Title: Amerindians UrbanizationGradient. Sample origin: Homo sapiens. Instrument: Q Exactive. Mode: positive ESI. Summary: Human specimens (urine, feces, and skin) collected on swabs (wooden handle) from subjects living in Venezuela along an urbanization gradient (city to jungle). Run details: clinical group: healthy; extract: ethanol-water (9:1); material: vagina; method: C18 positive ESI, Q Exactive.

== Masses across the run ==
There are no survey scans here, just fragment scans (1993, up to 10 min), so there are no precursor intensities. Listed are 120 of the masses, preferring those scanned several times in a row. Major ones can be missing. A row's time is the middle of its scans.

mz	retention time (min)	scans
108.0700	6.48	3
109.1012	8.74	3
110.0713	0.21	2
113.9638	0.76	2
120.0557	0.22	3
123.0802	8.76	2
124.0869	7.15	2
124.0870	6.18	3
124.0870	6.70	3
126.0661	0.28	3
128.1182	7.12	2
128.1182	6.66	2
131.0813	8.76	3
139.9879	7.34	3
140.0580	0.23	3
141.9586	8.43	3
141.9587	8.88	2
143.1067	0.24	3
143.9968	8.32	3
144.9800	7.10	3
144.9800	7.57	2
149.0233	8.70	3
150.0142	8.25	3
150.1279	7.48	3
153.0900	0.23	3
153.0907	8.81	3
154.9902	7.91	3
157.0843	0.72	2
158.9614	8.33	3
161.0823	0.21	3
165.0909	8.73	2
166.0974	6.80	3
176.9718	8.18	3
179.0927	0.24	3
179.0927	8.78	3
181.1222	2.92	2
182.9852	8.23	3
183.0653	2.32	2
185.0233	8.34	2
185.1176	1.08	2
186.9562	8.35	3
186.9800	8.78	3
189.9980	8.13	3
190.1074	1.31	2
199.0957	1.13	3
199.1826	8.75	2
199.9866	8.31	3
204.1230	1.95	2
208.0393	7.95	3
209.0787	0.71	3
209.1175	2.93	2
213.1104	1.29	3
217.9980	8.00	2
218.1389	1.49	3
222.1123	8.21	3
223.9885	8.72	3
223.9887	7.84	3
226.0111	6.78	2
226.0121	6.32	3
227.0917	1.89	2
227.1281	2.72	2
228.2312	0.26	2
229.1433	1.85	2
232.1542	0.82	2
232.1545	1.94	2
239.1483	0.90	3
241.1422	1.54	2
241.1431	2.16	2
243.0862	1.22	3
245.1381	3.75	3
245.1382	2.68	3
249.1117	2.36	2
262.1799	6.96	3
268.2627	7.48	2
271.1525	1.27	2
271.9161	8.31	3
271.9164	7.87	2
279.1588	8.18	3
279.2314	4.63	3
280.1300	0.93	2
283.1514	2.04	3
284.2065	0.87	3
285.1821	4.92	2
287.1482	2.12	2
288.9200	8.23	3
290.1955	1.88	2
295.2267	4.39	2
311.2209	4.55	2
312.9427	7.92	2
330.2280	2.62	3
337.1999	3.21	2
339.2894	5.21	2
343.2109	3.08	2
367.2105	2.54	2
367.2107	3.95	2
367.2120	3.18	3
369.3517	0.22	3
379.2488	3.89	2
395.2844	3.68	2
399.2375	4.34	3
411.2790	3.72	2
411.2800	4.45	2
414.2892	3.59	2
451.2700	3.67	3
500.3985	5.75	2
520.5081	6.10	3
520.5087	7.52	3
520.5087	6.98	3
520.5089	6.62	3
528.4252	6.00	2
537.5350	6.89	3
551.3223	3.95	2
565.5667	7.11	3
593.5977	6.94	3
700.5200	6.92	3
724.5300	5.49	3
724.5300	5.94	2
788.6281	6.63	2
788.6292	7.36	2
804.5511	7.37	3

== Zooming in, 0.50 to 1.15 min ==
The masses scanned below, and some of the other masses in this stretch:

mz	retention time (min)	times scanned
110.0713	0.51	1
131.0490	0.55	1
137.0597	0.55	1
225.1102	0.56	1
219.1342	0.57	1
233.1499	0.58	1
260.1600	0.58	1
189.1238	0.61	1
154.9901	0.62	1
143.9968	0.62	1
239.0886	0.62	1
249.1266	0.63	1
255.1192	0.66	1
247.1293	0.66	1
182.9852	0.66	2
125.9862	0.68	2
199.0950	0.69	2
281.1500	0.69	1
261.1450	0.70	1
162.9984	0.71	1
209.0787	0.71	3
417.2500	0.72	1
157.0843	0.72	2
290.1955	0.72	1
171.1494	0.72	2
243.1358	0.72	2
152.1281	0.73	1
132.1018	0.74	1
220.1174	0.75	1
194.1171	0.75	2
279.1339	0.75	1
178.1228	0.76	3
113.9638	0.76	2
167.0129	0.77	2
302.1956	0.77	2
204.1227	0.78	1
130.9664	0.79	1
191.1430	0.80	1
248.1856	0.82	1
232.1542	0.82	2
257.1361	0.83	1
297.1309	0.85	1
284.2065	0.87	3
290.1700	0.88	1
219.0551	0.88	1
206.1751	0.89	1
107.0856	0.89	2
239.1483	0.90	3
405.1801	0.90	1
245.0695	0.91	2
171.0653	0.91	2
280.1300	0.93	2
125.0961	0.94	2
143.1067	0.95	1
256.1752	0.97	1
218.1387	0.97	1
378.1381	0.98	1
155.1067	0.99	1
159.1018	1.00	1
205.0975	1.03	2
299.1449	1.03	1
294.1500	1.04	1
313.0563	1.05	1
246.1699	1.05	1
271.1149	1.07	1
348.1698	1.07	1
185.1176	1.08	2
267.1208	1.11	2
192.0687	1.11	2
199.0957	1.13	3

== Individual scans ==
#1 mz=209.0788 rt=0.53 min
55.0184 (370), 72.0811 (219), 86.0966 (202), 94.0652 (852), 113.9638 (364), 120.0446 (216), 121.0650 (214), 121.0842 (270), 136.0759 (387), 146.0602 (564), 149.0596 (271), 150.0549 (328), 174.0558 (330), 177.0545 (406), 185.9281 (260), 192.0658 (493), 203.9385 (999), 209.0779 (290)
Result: By mass alone: 72.0811 C4H10N+, 55.0184 C3H3O+.

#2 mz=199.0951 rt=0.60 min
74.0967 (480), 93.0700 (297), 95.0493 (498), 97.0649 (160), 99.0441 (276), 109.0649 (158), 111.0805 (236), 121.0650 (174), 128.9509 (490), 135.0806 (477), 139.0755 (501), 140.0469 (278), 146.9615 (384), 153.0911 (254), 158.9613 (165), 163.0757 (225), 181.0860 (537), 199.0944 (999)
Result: Neutral losses: H2O to 181.0860. By mass alone: 93.0700 C7H9+.

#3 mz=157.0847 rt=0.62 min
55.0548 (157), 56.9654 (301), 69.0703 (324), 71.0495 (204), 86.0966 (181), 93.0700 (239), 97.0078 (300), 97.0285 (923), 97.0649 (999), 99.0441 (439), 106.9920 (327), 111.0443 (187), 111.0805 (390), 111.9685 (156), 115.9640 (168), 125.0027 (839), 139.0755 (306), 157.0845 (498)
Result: Neutral losses: H2O to 139.0755, CH2O2 to 111.0805, C2H4O2 to 97.0649, CH2O2 + H2O to 93.0700. By mass alone: 111.0443 C6H7O2+, 93.0700 C7H9+, 71.0495 C4H7O+, 69.0703 C5H9+, 55.0548 C4H7+.

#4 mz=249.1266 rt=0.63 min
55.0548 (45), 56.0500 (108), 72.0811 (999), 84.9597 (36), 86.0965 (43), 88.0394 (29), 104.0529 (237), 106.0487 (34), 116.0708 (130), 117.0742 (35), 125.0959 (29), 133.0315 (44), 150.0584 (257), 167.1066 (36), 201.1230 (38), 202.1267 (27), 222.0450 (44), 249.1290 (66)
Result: Likely formula C10H20N2O3S ([M+H]+, ion C10H21N2O3S+). Likely class: Carboxylic acids and derivatives.
Fragment ions: 55.0548: C4H7+ | 56.0500: C3H6N+ | 72.0811: C4H10N+ | 86.0965: C5H12N+ | 104.0529: C4H10NS+ | 116.0708: C5H10NO2+ | 133.0315: C5H9O2S+ | 150.0584: C5H12NO2S+ loss of C5H9NO | 249.1290: precursor

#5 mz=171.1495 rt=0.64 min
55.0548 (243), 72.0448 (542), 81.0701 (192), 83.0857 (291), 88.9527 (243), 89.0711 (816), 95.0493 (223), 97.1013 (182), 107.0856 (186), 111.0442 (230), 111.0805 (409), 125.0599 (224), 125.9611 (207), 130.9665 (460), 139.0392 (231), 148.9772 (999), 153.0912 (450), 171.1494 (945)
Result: Likely formula C9H18N2O ([M+H]+, ion C9H19N2O+). A better scan would help confirm this.
Fragment ions: 55.0548: C4H7+ | 72.0448: C3H6NO+ loss of C6H13N | 81.0701: C6H9+ loss of C3H10N2O | 83.0857: C6H11+ loss of C3H8N2O | 89.0711: C3H9N2O+ loss of C6H10 | 97.1013: C7H13+ loss of C2H6N2O | 107.0856: C8H11+ | 111.0805: C7H11O+ loss of C2H8N2 | 171.1494: precursor
Possible structures for C9H18N2O [M+H]+ (probability): 3-Cyclohexyl-1,1-dimethylurea, CN(C)C(=O)NC1CCCCC1 0.19 | none of these 0.81

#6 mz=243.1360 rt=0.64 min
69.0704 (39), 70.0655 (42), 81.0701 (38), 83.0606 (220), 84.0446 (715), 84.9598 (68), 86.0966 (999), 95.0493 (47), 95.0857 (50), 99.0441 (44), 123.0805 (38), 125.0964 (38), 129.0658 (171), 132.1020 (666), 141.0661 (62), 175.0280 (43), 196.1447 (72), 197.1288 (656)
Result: Likely formula C11H18N2O4 ([M+H]+, ion C11H19N2O4+). Likely class: Carboxylic acids and derivatives.
Fragment ions: 70.0655: C4H8N+ | 83.0606: C4H7N2+ | 84.0446: C4H6NO+ | 86.0966: C5H12N+ | 95.0493: C6H7O+ | 95.0857: C7H11+ | 99.0441: C5H7O2+ | 129.0658: C5H9N2O2+ | 132.1020: C6H14NO2+ | 141.0661: C6H9N2O2+ | 197.1288: C10H17N2O2+ loss of CH2O2
Possible structures for C11H18N2O4 [M+H]+ (probability): Pyroglutamylleucine, CC(C)CC(NC(=O)C1CCC(=O)N1)C(=O)O 0.13 | CC(C)CC1NC(=O)C(CCC(=O)O)NC1=O 0.03 | none of these 0.84

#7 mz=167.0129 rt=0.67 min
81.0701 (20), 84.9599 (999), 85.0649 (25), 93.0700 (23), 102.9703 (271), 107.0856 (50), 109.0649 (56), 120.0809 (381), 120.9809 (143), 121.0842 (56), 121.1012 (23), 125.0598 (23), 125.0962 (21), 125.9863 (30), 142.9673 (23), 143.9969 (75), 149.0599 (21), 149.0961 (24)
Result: Reads as calcium adduct ion (CaC5H7N2O2+). A better scan would help confirm this.

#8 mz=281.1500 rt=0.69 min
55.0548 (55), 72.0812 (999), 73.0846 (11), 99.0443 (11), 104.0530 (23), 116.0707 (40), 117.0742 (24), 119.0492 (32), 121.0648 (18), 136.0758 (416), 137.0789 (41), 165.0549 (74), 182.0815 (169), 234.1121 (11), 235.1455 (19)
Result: Val-Tyr, C14H20N2O4, [M+H]+, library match (level 2). SMILES CC(C)C(N)C(=O)NC(Cc1ccc(O)cc1)C(=O)O. (Carboxylic acids and derivatives).
Fragment ions: 55.0548: C4H7+ | 72.0812: C4H10N+ valine immonium | 119.0492: C8H7O+ | 136.0758: C8H10NO+ tyrosine immonium | 165.0549: C9H9O3+ (*C(Cc1ccc(O)cc1)C(=O)O) | 182.0815: C9H12NO3+ (*NC(Cc1ccc(O)cc1)C(=O)O) | 235.1455: C13H19N2O2+ loss of CH2O2

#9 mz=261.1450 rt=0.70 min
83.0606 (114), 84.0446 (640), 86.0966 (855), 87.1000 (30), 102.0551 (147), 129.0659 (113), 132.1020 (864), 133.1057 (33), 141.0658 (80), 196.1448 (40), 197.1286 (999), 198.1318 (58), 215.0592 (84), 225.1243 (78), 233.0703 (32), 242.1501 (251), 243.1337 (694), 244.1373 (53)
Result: Likely formula C11H20N2O5 ([M+H]+, ion C11H21N2O5+). Likely class: Carboxylic acids and derivatives.
Fragment ions: 83.0606: C4H7N2+ | 84.0446: C4H6NO+ | 86.0966: C5H12N+ | 102.0551: C4H8NO2+ | 129.0659: C5H9N2O2+ | 132.1020: C6H14NO2+ | 141.0658: C6H9N2O2+ | 197.1286: C10H17N2O2+ loss of CH2O2 + H2O | 225.1243: C11H17N2O3+ loss of 2 H2O | 243.1337: C11H19N2O4+ loss of H2O
Possible structures for C11H20N2O5 [M+H]+ (probability): glutamylisoleucine, CCC(C)C(NC(=O)C(N)CCC(=O)O)C(=O)O 0.43 | Glu-Leu, CC(C)CC(NC(=O)C(N)CCC(=O)O)C(=O)O 0.03 | gamma-Glu-Ile, CCC(C)C(NC(=O)CCC(N)C(=O)O)C(=O)O 0.03 | none of these 0.51

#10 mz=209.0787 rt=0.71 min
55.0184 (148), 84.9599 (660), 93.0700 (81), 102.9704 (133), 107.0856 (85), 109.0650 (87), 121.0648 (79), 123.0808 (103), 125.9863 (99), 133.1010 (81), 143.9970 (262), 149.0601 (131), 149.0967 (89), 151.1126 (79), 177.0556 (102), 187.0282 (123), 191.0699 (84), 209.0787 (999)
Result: Composition C9H14NaO4+; not identified further. This ion alone may not settle the call.

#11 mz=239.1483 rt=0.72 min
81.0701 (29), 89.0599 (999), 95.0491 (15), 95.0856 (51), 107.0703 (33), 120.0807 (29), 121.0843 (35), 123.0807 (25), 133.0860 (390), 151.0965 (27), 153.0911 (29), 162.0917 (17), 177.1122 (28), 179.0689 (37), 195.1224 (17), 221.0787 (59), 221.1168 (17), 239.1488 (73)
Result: Likely pentaethylene glycol, OCCOCCOCCOCCOCCO (C10H22O6, [M+H]+). Likely class: Organooxygen compounds.
Fragment ions: 89.0599: C4H9O2+ (*CCOCCO) | 95.0856: C7H11+ | 239.1488: precursor
Possible structures for C10H22O6 [M+H]+ (probability): pentaethylene glycol, OCCOCCOCCOCCOCCO 0.87 | none of these 0.13

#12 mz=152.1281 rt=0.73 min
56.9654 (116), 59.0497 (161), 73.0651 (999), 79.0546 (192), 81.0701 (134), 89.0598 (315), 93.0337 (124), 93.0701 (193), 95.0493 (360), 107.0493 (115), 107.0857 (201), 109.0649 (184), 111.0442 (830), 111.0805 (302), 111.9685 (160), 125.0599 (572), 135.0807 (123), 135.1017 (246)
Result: Tentatively 2-(2-Ethoxyethoxy)ethanol, CCOCCOCCO (C6H14O3, [M+NH4]+). Some main peaks are unassigned, so the spectrum may be mixed.

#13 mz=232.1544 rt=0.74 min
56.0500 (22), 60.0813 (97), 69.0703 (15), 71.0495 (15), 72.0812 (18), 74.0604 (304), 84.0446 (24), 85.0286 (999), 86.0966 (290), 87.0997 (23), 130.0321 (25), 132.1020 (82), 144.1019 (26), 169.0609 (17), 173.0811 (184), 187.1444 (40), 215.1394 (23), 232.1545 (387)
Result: CAR 4:0, C11H21NO4, [M+H]+; acylcarnitine by its class-specific fragments. The spectrum gives chain length, not branching or attachment site.
Fragment ions: 60.0813: C3H10N+ | 74.0604: C3H8NO+ | 85.0286: C4H5O2+ | 86.0966: C5H12N+ | 132.1020: C6H14NO2+ | 173.0811: C8H13O4+ loss of C3H9N | 232.1545: precursor

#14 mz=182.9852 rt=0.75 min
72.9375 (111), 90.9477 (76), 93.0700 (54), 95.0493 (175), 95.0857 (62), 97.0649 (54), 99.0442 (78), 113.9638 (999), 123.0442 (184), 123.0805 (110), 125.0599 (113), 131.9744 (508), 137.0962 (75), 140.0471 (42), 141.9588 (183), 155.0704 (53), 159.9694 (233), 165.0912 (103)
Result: Reads as iron adduct ion (FeC5H7N2O2+). A better scan would help confirm this.

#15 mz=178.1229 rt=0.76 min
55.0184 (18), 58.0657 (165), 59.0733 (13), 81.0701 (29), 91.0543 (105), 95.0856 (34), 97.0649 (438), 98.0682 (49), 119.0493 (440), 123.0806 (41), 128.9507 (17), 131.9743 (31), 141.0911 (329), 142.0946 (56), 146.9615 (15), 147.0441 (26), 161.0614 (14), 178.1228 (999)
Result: Tentatively trimethyl(phenacyl)azanium, C[N+](C)(C)CC(=O)c1ccccc1 (C11H16NO, [M]+).
Fragment ions: 55.0184: C3H3O+ | 58.0657: C3H8N+ | 81.0701: C6H9+ loss of C5H7NO | 91.0543: C7H7+ loss of C4H9NO | 95.0856: C7H11+ loss of C4H5NO | 97.0649: C6H9O+ loss of C5H7N | 119.0493: C8H7O+ loss of C3H9N | 178.1228: precursor
Possible structures for C11H16NO [M]+ (probability): trimethyl(phenacyl)azanium, C[N+](C)(C)CC(=O)c1ccccc1 0.69 | none of these 0.31

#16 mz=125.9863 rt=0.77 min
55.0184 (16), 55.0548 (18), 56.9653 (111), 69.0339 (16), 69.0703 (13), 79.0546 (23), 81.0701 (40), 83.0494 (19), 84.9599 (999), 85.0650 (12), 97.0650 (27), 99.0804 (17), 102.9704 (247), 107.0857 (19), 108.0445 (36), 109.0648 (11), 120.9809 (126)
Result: Reads as calcium adduct ion (CaC3H4NO2+).

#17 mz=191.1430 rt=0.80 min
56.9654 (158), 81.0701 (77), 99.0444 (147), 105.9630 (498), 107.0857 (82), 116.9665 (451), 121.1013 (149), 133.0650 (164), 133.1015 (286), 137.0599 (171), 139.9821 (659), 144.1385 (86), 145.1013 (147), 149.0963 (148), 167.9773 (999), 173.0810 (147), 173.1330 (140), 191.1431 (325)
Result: Composition C13H19O+; not identified further. A better scan would help confirm this. Some main peaks are unassigned, so the spectrum may be mixed.

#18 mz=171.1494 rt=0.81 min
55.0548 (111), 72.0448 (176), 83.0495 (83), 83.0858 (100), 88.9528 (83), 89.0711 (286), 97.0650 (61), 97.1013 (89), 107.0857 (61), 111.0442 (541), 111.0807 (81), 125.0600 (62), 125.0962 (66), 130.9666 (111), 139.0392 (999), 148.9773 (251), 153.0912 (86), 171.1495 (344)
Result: Best ion formula, uncertain: C9H19N2O+. Some main peaks are unassigned, so the spectrum may be mixed.

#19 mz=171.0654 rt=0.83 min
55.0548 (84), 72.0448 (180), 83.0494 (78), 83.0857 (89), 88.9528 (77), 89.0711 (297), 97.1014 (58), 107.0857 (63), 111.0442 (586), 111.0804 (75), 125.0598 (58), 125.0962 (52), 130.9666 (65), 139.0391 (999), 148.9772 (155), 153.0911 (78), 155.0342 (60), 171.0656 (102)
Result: Likely formula C8H10O4 ([M+H]+, ion C8H11O4+).
Fragment ions: 55.0548: C4H7+ | 83.0494: C5H7O+ loss of C3H4O3 | 83.0857: C6H11+ loss of C2O4 | 111.0442: C6H7O2+ loss of C2H4O2 | 125.0598: C7H9O2+ loss of CH2O2 | 139.0391: C7H7O3+ loss of CH4O | 155.0342: C7H7O4+ loss of CH4 | 171.0656: precursor

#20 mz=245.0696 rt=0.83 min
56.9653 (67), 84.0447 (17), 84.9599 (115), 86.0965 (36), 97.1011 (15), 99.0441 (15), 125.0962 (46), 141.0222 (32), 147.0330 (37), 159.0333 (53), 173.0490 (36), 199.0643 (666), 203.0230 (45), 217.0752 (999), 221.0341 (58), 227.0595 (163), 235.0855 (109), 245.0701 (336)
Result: Likely metal adduct ion.

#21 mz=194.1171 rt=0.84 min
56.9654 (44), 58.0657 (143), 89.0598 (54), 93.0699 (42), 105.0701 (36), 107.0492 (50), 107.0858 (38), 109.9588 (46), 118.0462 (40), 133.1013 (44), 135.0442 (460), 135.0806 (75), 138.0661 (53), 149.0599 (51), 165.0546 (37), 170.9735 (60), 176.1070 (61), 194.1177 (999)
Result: Composition C11H16NO2+; not identified further.
Fragment ions: 93.0699: C7H9+ | 105.0701: C8H9+ loss of C3H7NO2 | 107.0492: C7H7O+ loss of C4H9NO | 107.0858: C8H11+ loss of C3H5NO2 | 135.0442: C8H7O2+ loss of C3H9N | 135.0806: C9H11O+ loss of C2H5NO | 149.0599: C9H9O2+ loss of C2H7N | 176.1070: C11H14NO+ loss of H2O | 194.1177: precursor

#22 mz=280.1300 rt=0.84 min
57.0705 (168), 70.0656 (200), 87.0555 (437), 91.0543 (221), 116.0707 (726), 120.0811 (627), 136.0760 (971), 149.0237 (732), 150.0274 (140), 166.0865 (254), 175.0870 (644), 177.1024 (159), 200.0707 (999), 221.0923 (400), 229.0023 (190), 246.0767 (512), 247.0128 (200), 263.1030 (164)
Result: Level 3: C13H17N3O4 | [M+H]+ | asparaginyl-phenylalanine or isomer | NC(=O)CC(N)C(=O)NC(Cc1ccccc1)C(=O)O. Class: Carboxylic acids and derivatives.
Fragment ions: 87.0555: C3H7N2O+ | 91.0543: C7H7+ | 120.0811: C8H10N+ | 149.0237: C8H5O3+ | 166.0865: C9H12NO2+ | 175.0870: C10H11N2O+ | 177.1024: C10H13N2O+ | 200.0707: C12H10NO2+ | 221.0923: C11H13N2O3+ loss of C2H5NO | 263.1030: C13H15N2O4+ loss of NH3

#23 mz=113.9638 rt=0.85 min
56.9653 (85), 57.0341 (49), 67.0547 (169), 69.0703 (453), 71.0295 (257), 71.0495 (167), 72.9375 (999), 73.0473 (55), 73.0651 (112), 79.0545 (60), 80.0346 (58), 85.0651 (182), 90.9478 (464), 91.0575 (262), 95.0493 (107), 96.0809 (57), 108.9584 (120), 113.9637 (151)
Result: Reads as iron adduct ion (FeC2H4NO+). A better scan would help confirm this.

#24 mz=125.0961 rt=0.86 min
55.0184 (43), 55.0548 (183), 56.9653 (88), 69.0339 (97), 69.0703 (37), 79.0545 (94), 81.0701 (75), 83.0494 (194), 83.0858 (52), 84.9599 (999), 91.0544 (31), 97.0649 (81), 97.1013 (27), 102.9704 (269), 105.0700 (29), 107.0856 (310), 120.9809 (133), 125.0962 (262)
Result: Likely formula C8H12O ([M+H]+, ion C8H13O+). Some main peaks are unassigned, so the spectrum may be mixed.

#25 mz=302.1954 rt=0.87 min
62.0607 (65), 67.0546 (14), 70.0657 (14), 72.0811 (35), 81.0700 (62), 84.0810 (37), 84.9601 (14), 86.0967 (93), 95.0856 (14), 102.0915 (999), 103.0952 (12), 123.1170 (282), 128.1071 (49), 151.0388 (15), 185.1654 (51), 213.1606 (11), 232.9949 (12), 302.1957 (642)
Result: Tentatively CC1(C)CC(OC(=O)CCC(=O)O)CC(C)(C)N1CCO (C15H27NO5, [M+H]+).
Fragment ions: 62.0607: C2H8NO+ | 81.0700: C6H9+ | 86.0967: C5H12N+ | 102.0915: C5H12NO+ | 123.1170: C9H15+ | 128.1071: C7H14NO+ | 302.1957: precursor
Possible structures for C15H27NO5 [M+H]+ (probability): CC1(C)CC(OC(=O)CCC(=O)O)CC(C)(C)N1CCO 0.64 | CC1(C)CC(O)CC(C)(C)N1CCOC(=O)CCC(=O)O 0.05 | CCON1C(C)(C)CC(OC(=O)CCC(=O)O)CC1(C)C 0.04 | CC(O)N1C(C)(C)CC(OC(=O)CCC(=O)O)CC1(C)C 0.03 | none of these 0.24

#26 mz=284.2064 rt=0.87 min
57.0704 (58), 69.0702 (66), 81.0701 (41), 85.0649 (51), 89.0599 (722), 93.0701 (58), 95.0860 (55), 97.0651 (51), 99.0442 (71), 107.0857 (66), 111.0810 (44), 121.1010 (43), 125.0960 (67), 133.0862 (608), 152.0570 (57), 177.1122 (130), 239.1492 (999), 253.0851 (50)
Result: Likely formula C12H26O6 ([M+NH4]+, ion C12H30NO6+). Likely class: Organooxygen compounds.
Fragment ions: 57.0704: C4H9+ | 69.0702: C5H9+ | 81.0701: C6H9+ | 85.0649: C5H9O+ | 89.0599: C4H9O2+ | 93.0701: C7H9+ | 95.0860: C7H11+ | 97.0651: C6H9O+ | 99.0442: C5H7O2+ | 107.0857: C8H11+ | 111.0810: C7H11O+ | 239.1492: C10H23O6+ loss of C2H7N
Possible structures for C12H26O6 [M+NH4]+ (probability): 3,6,9,12,15-Pentaoxaheptadecan-1-ol, CCOCCOCCOCCOCCOCCO 0.30 | none of these 0.70

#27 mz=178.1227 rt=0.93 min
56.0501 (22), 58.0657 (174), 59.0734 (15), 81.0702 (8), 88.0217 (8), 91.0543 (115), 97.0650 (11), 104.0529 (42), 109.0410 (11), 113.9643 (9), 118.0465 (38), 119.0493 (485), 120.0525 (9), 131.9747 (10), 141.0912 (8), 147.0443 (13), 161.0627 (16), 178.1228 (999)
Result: Composition C11H16NO+; not identified further.
Fragment ions: 56.0501: C3H6N+ | 58.0657: C3H8N+ | 91.0543: C7H7+ loss of C4H9NO | 119.0493: C8H7O+ loss of C3H9N | 178.1228: precursor
Possible structures for C11H16NO [M]+ (probability): (3-formylphenyl)methyl-trimethylazanium, C[N+](C)(C)Cc1cccc(C=O)c1 0.30 | (2-formylphenyl)methyl-trimethylazanium, C[N+](C)(C)Cc1ccccc1C=O 0.27 | trimethyl(phenacyl)azanium, C[N+](C)(C)CC(=O)c1ccccc1 0.16 | (4-formylphenyl)methyl-trimethylazanium, C[N+](C)(C)Cc1ccc(C=O)cc1 0.04 | none of these 0.23

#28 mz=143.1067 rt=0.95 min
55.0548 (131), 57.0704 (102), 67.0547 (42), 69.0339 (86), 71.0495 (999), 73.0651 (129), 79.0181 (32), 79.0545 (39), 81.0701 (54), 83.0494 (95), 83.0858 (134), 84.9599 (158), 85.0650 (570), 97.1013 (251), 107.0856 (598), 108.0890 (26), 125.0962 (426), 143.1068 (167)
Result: Composition C8H15O2+; not identified further.
Fragment ions: 55.0548: C4H7+ loss of C4H8O2 | 57.0704: C4H9+ loss of C4H6O2 | 67.0547: C5H7+ loss of C3H8O2 | 69.0339: C4H5O+ loss of C4H10O | 71.0495: C4H7O+ loss of C4H8O | 73.0651: C4H9O+ loss of C4H6O | 81.0701: C6H9+ loss of C2H6O2 | 83.0494: C5H7O+ loss of C3H8O | 83.0858: C6H11+ loss of C2H4O2 | 85.0650: C5H9O+ loss of C3H6O | 97.1013: C7H13+ loss of CH2O2 | 107.0856: C8H11+ loss of 2 H2O | 143.1068: precursor

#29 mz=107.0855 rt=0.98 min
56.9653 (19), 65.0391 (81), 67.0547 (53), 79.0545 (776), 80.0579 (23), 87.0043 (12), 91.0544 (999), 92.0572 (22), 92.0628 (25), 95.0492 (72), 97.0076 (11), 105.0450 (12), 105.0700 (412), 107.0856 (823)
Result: Comes out with scan 24, and the two masses fit one molecule, C8H12O, as [M+H]+ there and [M+H-H2O]+ here. That would make the ion C8H11+.
Fragment ions: 65.0391: C5H5+ loss of C3H6 | 67.0547: C5H7+ loss of C3H4 | 79.0545: C6H7+ loss of C2H4 | 91.0544: C7H7+ loss of CH4 | 107.0856: precursor

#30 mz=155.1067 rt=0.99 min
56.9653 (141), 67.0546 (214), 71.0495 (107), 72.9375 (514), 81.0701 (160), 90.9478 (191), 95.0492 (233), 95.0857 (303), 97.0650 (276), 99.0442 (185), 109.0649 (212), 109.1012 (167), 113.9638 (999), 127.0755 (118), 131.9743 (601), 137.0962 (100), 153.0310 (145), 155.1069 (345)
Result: Likely formula C9H14O2 ([M+H]+, ion C9H15O2+). Some main peaks are unassigned, so the spectrum may be mixed.

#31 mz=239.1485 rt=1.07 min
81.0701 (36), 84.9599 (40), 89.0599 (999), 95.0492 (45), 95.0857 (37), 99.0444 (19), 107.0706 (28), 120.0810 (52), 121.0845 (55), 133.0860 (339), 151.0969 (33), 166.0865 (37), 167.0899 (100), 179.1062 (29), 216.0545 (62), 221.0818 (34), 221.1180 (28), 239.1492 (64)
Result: Tentatively pentaethylene glycol, OCCOCCOCCOCCOCCO (C10H22O6, [M+H]+).
Fragment ions: 89.0599: C4H9O2+ | 95.0492: C6H7O+ | 239.1492: precursor
Possible structures for C10H22O6 [M+H]+ (probability): pentaethylene glycol, OCCOCCOCCOCCOCCO 0.52 | 4-[2-[2-(2-hydroxyethoxy)ethoxy]ethoxy]butane-1,3-diol, OCCOCCOCCOCC(O)CCO 0.03 | none of these 0.45

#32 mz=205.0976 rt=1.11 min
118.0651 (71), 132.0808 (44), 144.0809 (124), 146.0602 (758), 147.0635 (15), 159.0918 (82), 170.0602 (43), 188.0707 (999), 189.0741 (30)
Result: Neutral formula C11H12N2O2 ([M+H]+); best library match Tryptophan, SMILES NC(Cc1c[nH]c2ccccc12)C(=O)O. Alternative with the same formula: O=C(O)CNCc1c[nH]c2ccccc12. Belongs to Organoheterocyclic compounds > Indoles and derivatives.
Fragment ions: 118.0651: C8H8N+ loss of C3H5NO2 | 132.0808: C9H10N+ loss of C2H3NO2 | 144.0809: C10H10N+ loss of CH3NO2 | 146.0602: C9H8NO+ loss of C2H5NO | 159.0918: C10H11N2+ loss of CH2O2 | 170.0602: C11H8NO+ loss of H2O + NH3 | 188.0707: C11H10NO2+ loss of NH3

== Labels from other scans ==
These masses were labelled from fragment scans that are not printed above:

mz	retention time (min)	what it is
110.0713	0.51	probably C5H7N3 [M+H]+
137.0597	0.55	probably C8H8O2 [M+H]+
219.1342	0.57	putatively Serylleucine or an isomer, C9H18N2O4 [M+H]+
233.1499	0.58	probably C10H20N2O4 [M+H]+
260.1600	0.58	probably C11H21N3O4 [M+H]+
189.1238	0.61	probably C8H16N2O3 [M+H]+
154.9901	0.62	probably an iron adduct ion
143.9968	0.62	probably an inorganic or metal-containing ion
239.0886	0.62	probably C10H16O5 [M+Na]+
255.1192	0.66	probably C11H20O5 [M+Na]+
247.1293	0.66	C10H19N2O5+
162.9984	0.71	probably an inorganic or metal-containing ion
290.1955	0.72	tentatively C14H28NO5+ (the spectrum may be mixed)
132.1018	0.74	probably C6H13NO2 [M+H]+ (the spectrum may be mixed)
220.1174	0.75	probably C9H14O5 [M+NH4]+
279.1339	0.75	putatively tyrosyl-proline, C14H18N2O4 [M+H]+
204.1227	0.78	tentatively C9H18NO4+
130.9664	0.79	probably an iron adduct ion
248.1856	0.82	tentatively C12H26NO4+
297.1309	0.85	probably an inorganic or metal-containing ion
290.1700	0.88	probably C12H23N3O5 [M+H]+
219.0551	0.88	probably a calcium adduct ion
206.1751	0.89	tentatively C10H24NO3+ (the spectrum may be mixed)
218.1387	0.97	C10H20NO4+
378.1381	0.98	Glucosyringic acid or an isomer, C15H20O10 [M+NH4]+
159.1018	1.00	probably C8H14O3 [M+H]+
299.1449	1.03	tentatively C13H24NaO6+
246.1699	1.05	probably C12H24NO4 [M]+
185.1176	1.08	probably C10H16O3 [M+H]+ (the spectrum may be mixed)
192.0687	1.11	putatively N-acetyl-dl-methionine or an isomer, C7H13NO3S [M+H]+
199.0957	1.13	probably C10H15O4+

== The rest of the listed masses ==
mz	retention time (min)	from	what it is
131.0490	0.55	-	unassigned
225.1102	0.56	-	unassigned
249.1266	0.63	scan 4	probably C10H20N2O3S [M+H]+
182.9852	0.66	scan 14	probably an iron adduct ion
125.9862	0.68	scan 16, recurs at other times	probably a calcium adduct ion (perhaps background, or a peak's tail)
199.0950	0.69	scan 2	unassigned
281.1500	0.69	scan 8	putatively Val-Tyr, C14H20N2O4 [M+H]+
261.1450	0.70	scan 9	probably C11H20N2O5 [M+H]+
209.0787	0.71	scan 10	probably C9H14NaO4+
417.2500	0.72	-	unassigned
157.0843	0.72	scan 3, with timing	probably [M+Na]+ of the molecule that gives 152.1281 (tentatively 2-(2-Ethoxyethoxy)ethanol), usually a lab contaminant
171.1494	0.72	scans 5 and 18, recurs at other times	probably C9H18N2O [M+H]+ (perhaps background, or a peak's tail)
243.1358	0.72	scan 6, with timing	probably [M+H-H2O]+ of the molecule that gives 261.1450 (C11H20N2O5)
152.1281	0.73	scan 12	tentatively 2-(2-Ethoxyethoxy)ethanol, C6H14O3 [M+NH4]+ (the spectrum may be mixed), usually a lab contaminant
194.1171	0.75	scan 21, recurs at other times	C11H16NO2+ (perhaps background, or a peak's tail)
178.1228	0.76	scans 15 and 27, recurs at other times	tentatively trimethyl(phenacyl)azanium, C11H16NO [M]+ (perhaps background, or a peak's tail)
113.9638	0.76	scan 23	probably an iron adduct ion
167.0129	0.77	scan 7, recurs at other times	probably a calcium adduct ion (perhaps background, or a peak's tail)
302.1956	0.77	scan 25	tentatively CC1(C)CC(OC(=O)CCC(=O)O)CC(C)(C)N1CCO, C15H27NO5 [M+H]+, usually a lab contaminant
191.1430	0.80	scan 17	probably C13H19O+ (the spectrum may be mixed)
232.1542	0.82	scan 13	CAR 4:0, C11H21NO4 [M+H]+
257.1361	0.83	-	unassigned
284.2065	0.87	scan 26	probably C12H26O6 [M+NH4]+
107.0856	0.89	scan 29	C8H11+
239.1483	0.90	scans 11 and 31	likely pentaethylene glycol, C10H22O6 [M+H]+, usually a lab contaminant
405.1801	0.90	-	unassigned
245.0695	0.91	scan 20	probably a metal adduct ion
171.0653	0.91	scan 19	probably C8H10O4 [M+H]+
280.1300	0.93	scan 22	tentatively asparaginyl-phenylalanine or an isomer, C13H17N3O4 [M+H]+
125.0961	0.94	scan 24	probably C8H12O [M+H]+ (the spectrum may be mixed)
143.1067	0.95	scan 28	C8H15O2+
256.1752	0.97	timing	probably [M+NH4]+ of the molecule that gives 239.1483 (likely pentaethylene glycol), usually a lab contaminant
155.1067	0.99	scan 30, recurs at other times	probably C9H14O2 [M+H]+ (the spectrum may be mixed) (perhaps background, or a peak's tail)
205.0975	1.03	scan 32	putatively Tryptophan or an isomer, C11H12N2O2 [M+H]+
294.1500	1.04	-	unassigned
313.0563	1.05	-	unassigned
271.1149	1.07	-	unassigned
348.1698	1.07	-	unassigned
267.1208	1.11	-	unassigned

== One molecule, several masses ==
- At 0.70 min, 2 masses probably come from one molecule, C11H20N2O5: 261.1450 [M+H]+ and 243.1358 [M+H-H2O]+.
- At 0.73 min, 2 masses probably come from one molecule, tentatively 2-(2-Ethoxyethoxy)ethanol (C6H14O3), usually a lab contaminant: 152.1281 [M+NH4]+ and 157.0843 [M+Na]+.
- At 0.90 min, 2 masses probably come from one molecule, likely pentaethylene glycol (C10H22O6), usually a lab contaminant: 239.1483 [M+H]+ and 256.1752 [M+NH4]+.